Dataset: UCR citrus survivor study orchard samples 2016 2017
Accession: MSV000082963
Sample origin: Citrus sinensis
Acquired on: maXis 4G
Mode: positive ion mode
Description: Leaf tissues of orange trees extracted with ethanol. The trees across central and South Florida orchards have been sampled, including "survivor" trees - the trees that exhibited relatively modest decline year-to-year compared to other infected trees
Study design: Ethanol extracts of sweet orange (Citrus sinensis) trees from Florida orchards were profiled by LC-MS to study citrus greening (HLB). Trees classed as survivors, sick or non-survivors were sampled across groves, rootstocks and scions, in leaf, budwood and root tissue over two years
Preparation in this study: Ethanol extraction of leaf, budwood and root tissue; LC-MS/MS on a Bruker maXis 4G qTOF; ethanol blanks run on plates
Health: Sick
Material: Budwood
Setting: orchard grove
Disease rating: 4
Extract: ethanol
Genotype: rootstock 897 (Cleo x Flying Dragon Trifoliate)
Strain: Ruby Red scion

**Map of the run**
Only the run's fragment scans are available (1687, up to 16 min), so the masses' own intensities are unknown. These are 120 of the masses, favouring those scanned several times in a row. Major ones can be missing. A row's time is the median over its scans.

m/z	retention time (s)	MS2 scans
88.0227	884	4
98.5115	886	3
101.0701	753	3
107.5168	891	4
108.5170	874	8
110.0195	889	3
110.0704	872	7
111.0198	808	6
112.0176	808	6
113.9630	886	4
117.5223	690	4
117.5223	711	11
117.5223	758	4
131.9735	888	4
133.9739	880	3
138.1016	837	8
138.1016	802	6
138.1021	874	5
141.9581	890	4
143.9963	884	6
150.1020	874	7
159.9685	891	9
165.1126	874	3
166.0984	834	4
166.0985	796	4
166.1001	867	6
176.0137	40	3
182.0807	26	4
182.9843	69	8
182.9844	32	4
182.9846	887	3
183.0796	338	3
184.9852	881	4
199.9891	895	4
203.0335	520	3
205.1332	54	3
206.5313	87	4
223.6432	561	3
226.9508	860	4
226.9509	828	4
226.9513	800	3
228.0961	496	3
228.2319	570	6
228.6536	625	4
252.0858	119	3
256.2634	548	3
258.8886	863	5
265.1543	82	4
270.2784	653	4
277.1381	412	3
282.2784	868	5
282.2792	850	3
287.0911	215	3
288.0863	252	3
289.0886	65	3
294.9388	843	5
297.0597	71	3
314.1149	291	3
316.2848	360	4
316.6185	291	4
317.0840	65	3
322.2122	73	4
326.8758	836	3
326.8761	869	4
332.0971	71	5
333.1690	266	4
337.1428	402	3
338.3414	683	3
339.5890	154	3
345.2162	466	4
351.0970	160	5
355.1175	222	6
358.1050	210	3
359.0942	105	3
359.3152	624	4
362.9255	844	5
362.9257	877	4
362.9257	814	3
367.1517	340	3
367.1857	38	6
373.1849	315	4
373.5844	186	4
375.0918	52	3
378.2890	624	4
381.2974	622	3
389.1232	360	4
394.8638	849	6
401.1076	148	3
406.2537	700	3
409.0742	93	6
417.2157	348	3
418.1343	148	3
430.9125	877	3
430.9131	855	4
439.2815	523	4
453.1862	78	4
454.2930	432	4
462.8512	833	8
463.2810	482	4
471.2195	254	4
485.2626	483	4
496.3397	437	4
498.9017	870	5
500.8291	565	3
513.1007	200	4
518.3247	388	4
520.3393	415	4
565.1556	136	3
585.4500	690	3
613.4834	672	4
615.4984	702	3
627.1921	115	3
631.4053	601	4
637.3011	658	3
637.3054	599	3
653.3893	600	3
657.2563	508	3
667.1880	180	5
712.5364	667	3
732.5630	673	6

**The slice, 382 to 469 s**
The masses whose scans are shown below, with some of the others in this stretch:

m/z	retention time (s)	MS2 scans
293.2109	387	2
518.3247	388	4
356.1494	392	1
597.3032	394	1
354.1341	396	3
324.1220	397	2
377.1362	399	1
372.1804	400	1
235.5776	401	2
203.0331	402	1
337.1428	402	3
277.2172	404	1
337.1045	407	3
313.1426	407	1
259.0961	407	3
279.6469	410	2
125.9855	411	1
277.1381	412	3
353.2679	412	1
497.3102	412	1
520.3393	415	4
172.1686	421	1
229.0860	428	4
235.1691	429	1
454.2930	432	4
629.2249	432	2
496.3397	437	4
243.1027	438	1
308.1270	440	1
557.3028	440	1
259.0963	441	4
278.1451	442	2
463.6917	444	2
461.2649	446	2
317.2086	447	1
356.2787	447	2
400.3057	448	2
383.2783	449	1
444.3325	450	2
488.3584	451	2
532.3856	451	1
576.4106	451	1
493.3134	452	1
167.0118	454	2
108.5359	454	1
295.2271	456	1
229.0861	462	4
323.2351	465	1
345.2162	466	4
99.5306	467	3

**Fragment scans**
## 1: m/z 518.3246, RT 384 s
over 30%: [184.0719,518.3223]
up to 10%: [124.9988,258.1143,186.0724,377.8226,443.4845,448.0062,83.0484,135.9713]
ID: A weak lead: LPC 18:3, C26H48NO7P, [M+H]+. Confidence 0.58.
Peak assignments:
- 518.3223 C26H49NO7P+ (precursor)
- 184.0719 C5H15NO4P+
- 124.9988 C2H6O4P+

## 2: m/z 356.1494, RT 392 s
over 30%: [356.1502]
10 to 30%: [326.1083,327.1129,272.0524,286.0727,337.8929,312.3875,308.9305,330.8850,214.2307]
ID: Tentative composition C20H22NO5+. A better scan would help confirm this.

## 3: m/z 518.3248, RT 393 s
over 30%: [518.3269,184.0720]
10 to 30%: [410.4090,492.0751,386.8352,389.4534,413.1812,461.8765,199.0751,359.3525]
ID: Tentative composition C26H49NO7P+. Some main peaks are unassigned, so the spectrum may be mixed.

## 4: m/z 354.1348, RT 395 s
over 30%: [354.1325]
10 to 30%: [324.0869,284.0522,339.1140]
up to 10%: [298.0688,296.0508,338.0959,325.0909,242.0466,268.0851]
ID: Ion formula C20H20NO5+; adduct and structure open. A better scan would help confirm this.

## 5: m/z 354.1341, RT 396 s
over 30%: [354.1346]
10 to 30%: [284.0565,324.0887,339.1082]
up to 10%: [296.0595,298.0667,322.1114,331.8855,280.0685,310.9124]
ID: Tentative composition C20H20NO5+.

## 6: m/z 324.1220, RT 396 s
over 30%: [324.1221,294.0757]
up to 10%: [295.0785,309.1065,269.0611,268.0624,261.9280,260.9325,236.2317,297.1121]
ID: Tentative composition C19H18NO4+. Confidence 0.60.
Peak assignments:
- 324.1221 C19H18NO4+ (precursor)
- 297.1121 C18H17O4+ loss of HCN
- 294.0757 C17H12NO4+ loss of C2H6

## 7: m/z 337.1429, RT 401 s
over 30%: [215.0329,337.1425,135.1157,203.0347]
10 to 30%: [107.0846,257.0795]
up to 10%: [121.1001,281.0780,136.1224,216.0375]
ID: Ion formula C21H21O4+; adduct and structure open. Confidence 1.00.
Peak assignments:
- 337.1425 C21H21O4+ (precursor)
- 281.0780 C17H13O4+ loss of C4H8
- 257.0795 C15H13O4+ loss of C6H8
- 215.0329 C12H7O4+
- 203.0347 C11H7O4+
- 135.1157 C10H15+
- 121.1001 C9H13+
- 107.0846 C8H11+

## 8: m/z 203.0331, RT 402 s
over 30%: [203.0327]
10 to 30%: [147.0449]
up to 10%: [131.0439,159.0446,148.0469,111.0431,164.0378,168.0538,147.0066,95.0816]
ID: Tentatively Bergaptol, O=c1ccc2c(O)c3ccoc3cc2o1 or a related isomer (C11H6O4, [M+H]+).

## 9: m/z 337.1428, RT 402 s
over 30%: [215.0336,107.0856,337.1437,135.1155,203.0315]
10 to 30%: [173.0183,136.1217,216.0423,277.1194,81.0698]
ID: Tentative composition C21H21O4+. Confidence 0.87.
Possible structures (probability):
- 6',7'-Dihydroxybergamottin, CC(=CCOc1c2ccoc2cc2oc(=O)ccc12)CCC(O)C(C)(C)O as [M+H-2H2O]+, p=0.22
- Anhydronotoptol, C=C(C)C=CCC(C)=CCOc1c2ccoc2cc2oc(=O)ccc12 as [M+H]+, p=0.06
- Lansiumarin C, C=C(C)C(O)CCC(C)=CCOc1c2occc2cc2ccc(=O)oc12 as [M+H-H2O]+, p=0.04
- none of these, p=0.68
Peak assignments:
- 337.1437 C21H21O4+ (precursor)
- 277.1194 C19H17O2+ loss of C2H4O2
- 215.0336 C12H7O4+
- 203.0315 C11H7O4+
- 135.1155 C10H15+
- 107.0856 C8H11+
- 81.0698 C6H9+

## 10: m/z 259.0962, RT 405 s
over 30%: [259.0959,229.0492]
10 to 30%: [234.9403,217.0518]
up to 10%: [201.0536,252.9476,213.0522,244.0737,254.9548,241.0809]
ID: Ion C15H15O4+, likely [M+H]+ of C15H14O4; structure open.

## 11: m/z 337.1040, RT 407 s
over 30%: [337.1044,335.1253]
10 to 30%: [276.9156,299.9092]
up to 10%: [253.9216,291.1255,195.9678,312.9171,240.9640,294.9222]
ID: Tentative composition C18H18NaO5+. Another ion of the same compound would help confirm this.

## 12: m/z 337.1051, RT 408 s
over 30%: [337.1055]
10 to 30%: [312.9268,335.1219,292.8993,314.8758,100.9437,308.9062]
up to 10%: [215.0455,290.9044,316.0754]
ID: Tentative composition C18H18NaO5+. Another ion of the same compound would help confirm this.

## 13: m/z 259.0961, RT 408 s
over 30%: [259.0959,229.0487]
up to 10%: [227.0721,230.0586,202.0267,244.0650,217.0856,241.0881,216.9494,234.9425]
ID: Ion C15H15O4+, likely [M+H]+ of C15H14O4; structure open. Confidence 0.80.
Possible structures for C15H14O4 [M+H]+ (probability):
- 4-methoxy-8,8-dimethylpyrano[2,3-f]chromen-2-one, COc1cc(=O)oc2c3c(ccc12)OC(C)(C)C=C3, p=0.20
- 5-Methoxyseselin, COc1cc2c(c3oc(=O)ccc13)C=CC(C)(C)O2, p=0.08
- Luvangetin, COc1c2c(cc3ccc(=O)oc13)C=CC(C)(C)O2, p=0.04
- none of these, p=0.68
Peak assignments:
- 259.0959 C15H15O4+ (precursor)
- 229.0487 C13H9O4+ loss of C2H6
- 217.0856 C13H13O3+ loss of C2H2O

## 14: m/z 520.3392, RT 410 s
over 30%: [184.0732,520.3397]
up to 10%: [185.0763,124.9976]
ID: Ion C26H51NO7P+, likely [M+H]+ of C26H50NO7P; structure open. Confidence 0.97. Class: Glycerophospholipids.
Peak assignments:
- 520.3397 C26H51NO7P+ (precursor)
- 184.0732 C5H15NO4P+

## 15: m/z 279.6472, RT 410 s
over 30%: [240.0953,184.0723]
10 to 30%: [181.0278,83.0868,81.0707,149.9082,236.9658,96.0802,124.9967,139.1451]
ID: No annotation.

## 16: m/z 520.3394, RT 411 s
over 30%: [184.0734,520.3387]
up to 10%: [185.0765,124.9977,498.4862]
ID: A weak lead: LPC 18:2, C26H50NO7P, [M+H]+. A better scan would help confirm this. Confidence 0.54.

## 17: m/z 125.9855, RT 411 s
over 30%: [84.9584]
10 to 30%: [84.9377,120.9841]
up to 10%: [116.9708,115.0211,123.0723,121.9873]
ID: Reads as calcium adduct ion (CaC3H4NO2+). A better scan would help confirm this. Confidence 0.86.

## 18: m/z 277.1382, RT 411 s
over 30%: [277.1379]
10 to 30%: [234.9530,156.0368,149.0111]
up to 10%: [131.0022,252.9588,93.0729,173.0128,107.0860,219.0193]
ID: Fragments with one fitting formula: 107.0860 C8H11+.

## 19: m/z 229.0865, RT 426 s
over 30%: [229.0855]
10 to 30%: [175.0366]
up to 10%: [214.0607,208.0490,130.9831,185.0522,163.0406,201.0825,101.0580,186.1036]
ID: Tentative composition C14H13O3+.

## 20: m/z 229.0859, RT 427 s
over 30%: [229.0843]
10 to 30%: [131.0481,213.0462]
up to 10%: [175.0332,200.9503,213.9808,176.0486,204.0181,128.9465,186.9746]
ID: Ion formula C14H13O3+; adduct and structure open.

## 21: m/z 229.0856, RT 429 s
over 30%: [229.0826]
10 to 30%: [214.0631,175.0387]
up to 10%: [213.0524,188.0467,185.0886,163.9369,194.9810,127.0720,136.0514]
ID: Tentative formulas, best first: C14H13O3+, score 0.75. Under C14H13O3+: fragment formulas: 213.0524 C13H9O3+, 175.0387 C10H7O3+.

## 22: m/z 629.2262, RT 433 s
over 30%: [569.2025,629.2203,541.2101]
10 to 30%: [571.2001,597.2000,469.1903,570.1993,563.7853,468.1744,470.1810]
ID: Tentative composition C30H38NaO13+. A better scan would help confirm this.

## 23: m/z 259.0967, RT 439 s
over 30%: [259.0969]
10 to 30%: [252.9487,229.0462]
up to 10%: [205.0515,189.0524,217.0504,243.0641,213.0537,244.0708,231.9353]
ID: Tentative composition C15H15O4+.

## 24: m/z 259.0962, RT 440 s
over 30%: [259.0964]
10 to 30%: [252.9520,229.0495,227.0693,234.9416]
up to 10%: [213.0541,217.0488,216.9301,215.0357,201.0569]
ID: Tentative composition C15H15O4+.

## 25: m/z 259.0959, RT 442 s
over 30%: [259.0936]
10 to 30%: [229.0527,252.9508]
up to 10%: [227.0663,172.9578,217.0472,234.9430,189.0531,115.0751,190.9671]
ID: Tentative composition C15H15O4+.

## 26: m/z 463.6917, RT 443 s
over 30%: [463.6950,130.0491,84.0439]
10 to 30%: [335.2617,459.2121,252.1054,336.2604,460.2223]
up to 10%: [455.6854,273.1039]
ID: Fragments with one fitting formula: 84.0439 C4H6NO+. Possible markers: 84.0439 (glutamate or glutamine fragment).

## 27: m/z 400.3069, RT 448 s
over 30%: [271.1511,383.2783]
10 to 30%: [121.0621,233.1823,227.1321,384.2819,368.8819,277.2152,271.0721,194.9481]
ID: Tentatively Triton X-45(n=4), CC(C)(C)CC(C)(C)c1ccc(OCCOCCOCCOCCO)cc1 (C22H38O5, [M+NH4]+). Confidence 0.65. Class: Benzene and substituted derivatives. A better scan would help confirm this.
Possible structures for C22H38O5 [M+NH4]+ (probability):
- Triton X-45(n=4), CC(C)(C)CC(C)(C)c1ccc(OCCOCCOCCOCCO)cc1, p=0.65
- none of these, p=0.35
Peak assignments:
- 383.2783 C22H39O5+ loss of NH3
- 271.1511 C14H23O5+

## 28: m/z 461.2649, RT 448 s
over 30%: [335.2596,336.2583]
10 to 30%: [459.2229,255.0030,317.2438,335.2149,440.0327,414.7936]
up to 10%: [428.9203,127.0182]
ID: Ion C23H42O7P+, likely [M+H]+ of C23H41O7P; structure open. A better scan would help confirm this. Confidence 0.74.
Possible structures for C23H41O7P [M+H]+ (probability):
- CCC=CCC=CCC=CCCCCCCCC(=O)OCC(O)COP(=O)(O)OCC, p=0.27
- CCCCCC=CCC=CCC=CCCCCC(=O)OCC(O)COP(=O)(O)OCC, p=0.21
- none of these, p=0.52
Peak assignments:
- 335.2596 C21H35O3+
- 317.2438 C21H33O2+

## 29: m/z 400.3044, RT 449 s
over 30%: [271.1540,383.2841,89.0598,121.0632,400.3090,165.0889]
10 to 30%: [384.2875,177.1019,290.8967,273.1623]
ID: Ion formula C22H42NO5+; adduct and structure open. A better scan would help confirm this. Some main peaks are unassigned, so the spectrum may be mixed.

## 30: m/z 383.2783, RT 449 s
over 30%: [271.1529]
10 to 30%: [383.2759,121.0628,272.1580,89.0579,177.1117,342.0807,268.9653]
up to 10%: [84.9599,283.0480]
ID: Elutes with scan 27, and together they fit one molecule, C22H38O5, as [M+NH4]+ there and [M+H]+ here. So this ion is probably C22H39O5+.
Possible structures for C22H38O5 [M+H]+ (probability):
- Unoprostone, CCCCCCCC(=O)CCC1C(O)CC(O)C1CC=CCCCC(=O)O, p=0.25
- none of these, p=0.75
Peak assignments:
- 383.2759 C22H39O5+ (precursor)
- 271.1529 C14H23O5+

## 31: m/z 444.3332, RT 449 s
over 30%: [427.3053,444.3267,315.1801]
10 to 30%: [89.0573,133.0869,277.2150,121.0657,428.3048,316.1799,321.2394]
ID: Tentatively CC(C)(C)CC(C)(C)c1ccc(OCCOCCOCCOCCOCCO)cc1 (C24H42O6, [M+NH4]+). Confidence 0.61. Class: Benzene and substituted derivatives. A better scan would help confirm this.
Possible structures for C24H42O6 [M+NH4]+ (probability):
- CC(C)(C)CC(C)(C)c1ccc(OCCOCCOCCOCCOCCO)cc1, p=0.61
- CCCCCC(C)(C)c1ccc(OCCOCCOCCOCCOCCO)cc1, p=0.04
- none of these, p=0.35
Peak assignments:
- 444.3267 C24H46NO6+ (precursor)
- 427.3053 C24H43O6+ loss of NH3
- 315.1801 C16H27O6+
- 121.0657 C8H9O+

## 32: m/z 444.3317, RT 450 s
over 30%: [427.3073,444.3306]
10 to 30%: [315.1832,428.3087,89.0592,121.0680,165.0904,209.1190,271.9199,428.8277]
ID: [M+NH4]+ of C24H42O6, probably CC(C)(C)CC(C)(C)c1ccc(OCCOCCOCCOCCOCCO)cc1. Confidence 0.70. Class: Benzene and substituted derivatives. A better scan would help confirm this.
Possible structures for C24H42O6 [M+NH4]+ (probability):
- CC(C)(C)CC(C)(C)c1ccc(OCCOCCOCCOCCOCCO)cc1, p=0.70
- CCCCCC(C)(C)c1ccc(OCCOCCOCCOCCOCCO)cc1, p=0.05
- none of these, p=0.25
Peak assignments:
- 444.3306 C24H46NO6+ (precursor)
- 427.3073 C24H43O6+ loss of NH3
- 165.0904 C10H13O2+

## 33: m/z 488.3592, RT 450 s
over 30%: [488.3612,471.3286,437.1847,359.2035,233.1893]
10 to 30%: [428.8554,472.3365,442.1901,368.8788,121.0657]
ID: Losses from the precursor: NH3 to 471.3286.

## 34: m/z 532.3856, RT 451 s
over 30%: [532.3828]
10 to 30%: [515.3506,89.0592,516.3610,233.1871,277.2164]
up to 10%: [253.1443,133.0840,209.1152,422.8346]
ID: Ion formula C28H54NO8+; adduct and structure open. A better scan would help confirm this.

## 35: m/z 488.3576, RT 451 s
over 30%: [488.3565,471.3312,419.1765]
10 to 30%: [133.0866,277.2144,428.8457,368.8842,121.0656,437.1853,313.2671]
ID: Losses from the precursor: NH3 to 471.3312. Fragments with one fitting formula: 121.0656 C8H9O+.

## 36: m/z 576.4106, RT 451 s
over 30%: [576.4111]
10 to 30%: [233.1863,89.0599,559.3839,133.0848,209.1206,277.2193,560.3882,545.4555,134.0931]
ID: Ion formula C30H58NO9+; adduct and structure open. A better scan would help confirm this.

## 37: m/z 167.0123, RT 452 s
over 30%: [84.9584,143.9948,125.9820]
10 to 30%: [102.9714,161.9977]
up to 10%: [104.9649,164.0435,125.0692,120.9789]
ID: Likely inorganic or metal-containing ion. Confidence 0.80.

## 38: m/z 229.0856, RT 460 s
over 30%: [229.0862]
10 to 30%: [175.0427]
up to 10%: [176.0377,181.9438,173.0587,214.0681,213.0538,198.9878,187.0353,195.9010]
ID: Tentative composition C14H13O3+.

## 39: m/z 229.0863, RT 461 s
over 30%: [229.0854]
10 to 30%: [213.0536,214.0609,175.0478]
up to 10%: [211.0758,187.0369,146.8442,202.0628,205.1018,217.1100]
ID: Ion C14H13O3+, likely [M+H]+ of C14H12O3; structure open.

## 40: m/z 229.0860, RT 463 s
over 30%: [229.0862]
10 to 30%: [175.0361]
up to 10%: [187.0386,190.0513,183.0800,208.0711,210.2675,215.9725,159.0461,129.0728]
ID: Ion formula C14H13O3+; adduct and structure open. A better scan would help confirm this.

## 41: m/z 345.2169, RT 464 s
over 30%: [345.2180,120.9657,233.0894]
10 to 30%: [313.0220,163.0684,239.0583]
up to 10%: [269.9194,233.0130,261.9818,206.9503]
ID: Tentative composition C16H35NaO4P+.

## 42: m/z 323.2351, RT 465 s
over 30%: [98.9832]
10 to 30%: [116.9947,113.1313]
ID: Tentatively Bis(2-ethylhexyl) phosphate, CCCCC(CC)COP(=O)(O)OCC(CC)CCCC (C16H35O4P, [M+H]+). Confidence 0.62. Class: Organic phosphoric acids and derivatives.
Possible structures for C16H35O4P [M+H]+ (probability):
- Bis(2-ethylhexyl) phosphate, CCCCC(CC)COP(=O)(O)OCC(CC)CCCC, p=0.62
- none of these, p=0.38
Peak assignments:
- 113.1313 C8H17+
- 98.9832 H4O4P+

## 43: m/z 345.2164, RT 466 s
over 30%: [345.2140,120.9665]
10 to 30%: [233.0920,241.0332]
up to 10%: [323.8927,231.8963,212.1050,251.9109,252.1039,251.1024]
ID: Elutes with scan 42, and the two masses fit one molecule, C16H35O4P, as [M+H]+ there and [M+Na]+ here. The ion is then C16H35NaO4P+.

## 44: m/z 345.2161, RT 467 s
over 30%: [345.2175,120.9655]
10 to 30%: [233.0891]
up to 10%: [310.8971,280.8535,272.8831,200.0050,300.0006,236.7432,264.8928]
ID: Appears at about the same time as scan 42, and together they fit one molecule, C16H35O4P, as [M+H]+ there and [M+Na]+ here. The ion is then C16H35NaO4P+.

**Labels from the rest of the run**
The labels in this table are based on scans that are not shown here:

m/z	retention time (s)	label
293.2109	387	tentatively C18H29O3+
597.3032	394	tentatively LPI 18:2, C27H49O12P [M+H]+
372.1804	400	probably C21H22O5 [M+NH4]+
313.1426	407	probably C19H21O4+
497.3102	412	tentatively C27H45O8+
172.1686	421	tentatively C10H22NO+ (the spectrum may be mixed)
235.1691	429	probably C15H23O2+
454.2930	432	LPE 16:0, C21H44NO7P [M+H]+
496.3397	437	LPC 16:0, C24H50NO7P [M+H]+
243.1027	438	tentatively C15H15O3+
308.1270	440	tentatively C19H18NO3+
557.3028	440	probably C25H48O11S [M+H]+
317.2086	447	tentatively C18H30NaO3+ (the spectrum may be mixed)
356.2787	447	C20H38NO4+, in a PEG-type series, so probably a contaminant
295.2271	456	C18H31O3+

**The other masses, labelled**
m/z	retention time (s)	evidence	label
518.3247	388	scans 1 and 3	tentatively LPC 18:3, C26H48NO7P [M+H]+
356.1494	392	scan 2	tentatively C20H22NO5+
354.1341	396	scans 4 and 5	probably C20H20NO5+
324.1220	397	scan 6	tentatively C19H18NO4+
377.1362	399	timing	probably [M+Na]+ of the molecule that gives 372.1804 (C21H22O5)
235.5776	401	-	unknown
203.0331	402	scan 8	tentatively Bergaptol or an isomer, C11H6O4 [M+H]+
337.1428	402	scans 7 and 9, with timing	probably [M+H-H2O]+ of the molecule that gives 372.1804 (C21H22O5)
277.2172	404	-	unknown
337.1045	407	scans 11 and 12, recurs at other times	tentatively C18H18NaO5+ (perhaps background, or a peak's tail)
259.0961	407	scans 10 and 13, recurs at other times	probably C15H14O4 [M+H]+ (perhaps background, or a peak's tail)
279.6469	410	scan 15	unknown
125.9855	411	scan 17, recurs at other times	probably a calcium adduct ion (perhaps background, or a peak's tail)
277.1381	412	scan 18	unknown
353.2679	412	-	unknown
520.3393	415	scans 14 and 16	tentatively LPC 18:2, C26H50NO7P [M+H]+
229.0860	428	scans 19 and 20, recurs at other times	tentatively C14H13O3+ (perhaps background, or a peak's tail)
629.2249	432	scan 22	tentatively C30H38NaO13+
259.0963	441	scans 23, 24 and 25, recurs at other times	tentatively C15H15O4+ (perhaps background, or a peak's tail)
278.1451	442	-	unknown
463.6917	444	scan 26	unknown
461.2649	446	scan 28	probably C23H41O7P [M+H]+
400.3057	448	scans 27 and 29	tentatively Triton X-45(n=4), C22H38O5 [M+NH4]+, usually a lab contaminant
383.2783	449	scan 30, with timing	probably [M+H]+ of the molecule that gives 400.3057 (tentatively Triton X-45(n=4)), usually a lab contaminant
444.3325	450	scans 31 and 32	likely CC(C)(C)CC(C)(C)c1ccc(OCCOCCOCCOCCOCCO)cc1, C24H42O6 [M+NH4]+, usually a lab contaminant
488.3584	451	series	probably a PEG-type polymer or detergent, one of a series 44.026 Da apart in neutral mass
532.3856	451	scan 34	probably C28H54NO8+, in a PEG-type series, so probably a contaminant
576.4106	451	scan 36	probably C30H58NO9+, in a PEG-type series, so probably a contaminant
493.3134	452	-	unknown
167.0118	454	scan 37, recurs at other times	probably an inorganic or metal-containing ion (perhaps background, or a peak's tail)
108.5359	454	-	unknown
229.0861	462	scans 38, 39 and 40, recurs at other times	probably C14H12O3 [M+H]+ (perhaps background, or a peak's tail)
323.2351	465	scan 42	tentatively Bis(2-ethylhexyl) phosphate, C16H35O4P [M+H]+, usually a lab contaminant
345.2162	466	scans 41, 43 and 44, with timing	probably [M+Na]+ of the molecule that gives 323.2351 (tentatively Bis(2-ethylhexyl) phosphate), usually a lab contaminant
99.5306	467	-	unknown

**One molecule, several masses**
- At 400 s, 3 masses probably come from one molecule, C21H22O5: 372.1804 [M+NH4]+, 377.1362 [M+Na]+ and 337.1428 [M+H-H2O]+.
- At 448 s, 2 masses probably come from one molecule, tentatively Triton X-45(n=4) (C22H38O5), usually a lab contaminant: 400.3057 [M+NH4]+ and 383.2783 [M+H]+.
- At 465 s, 2 masses probably come from one molecule, tentatively Bis(2-ethylhexyl) phosphate (C16H35O4P), usually a lab contaminant: 323.2351 [M+H]+ and 345.2162 [M+Na]+.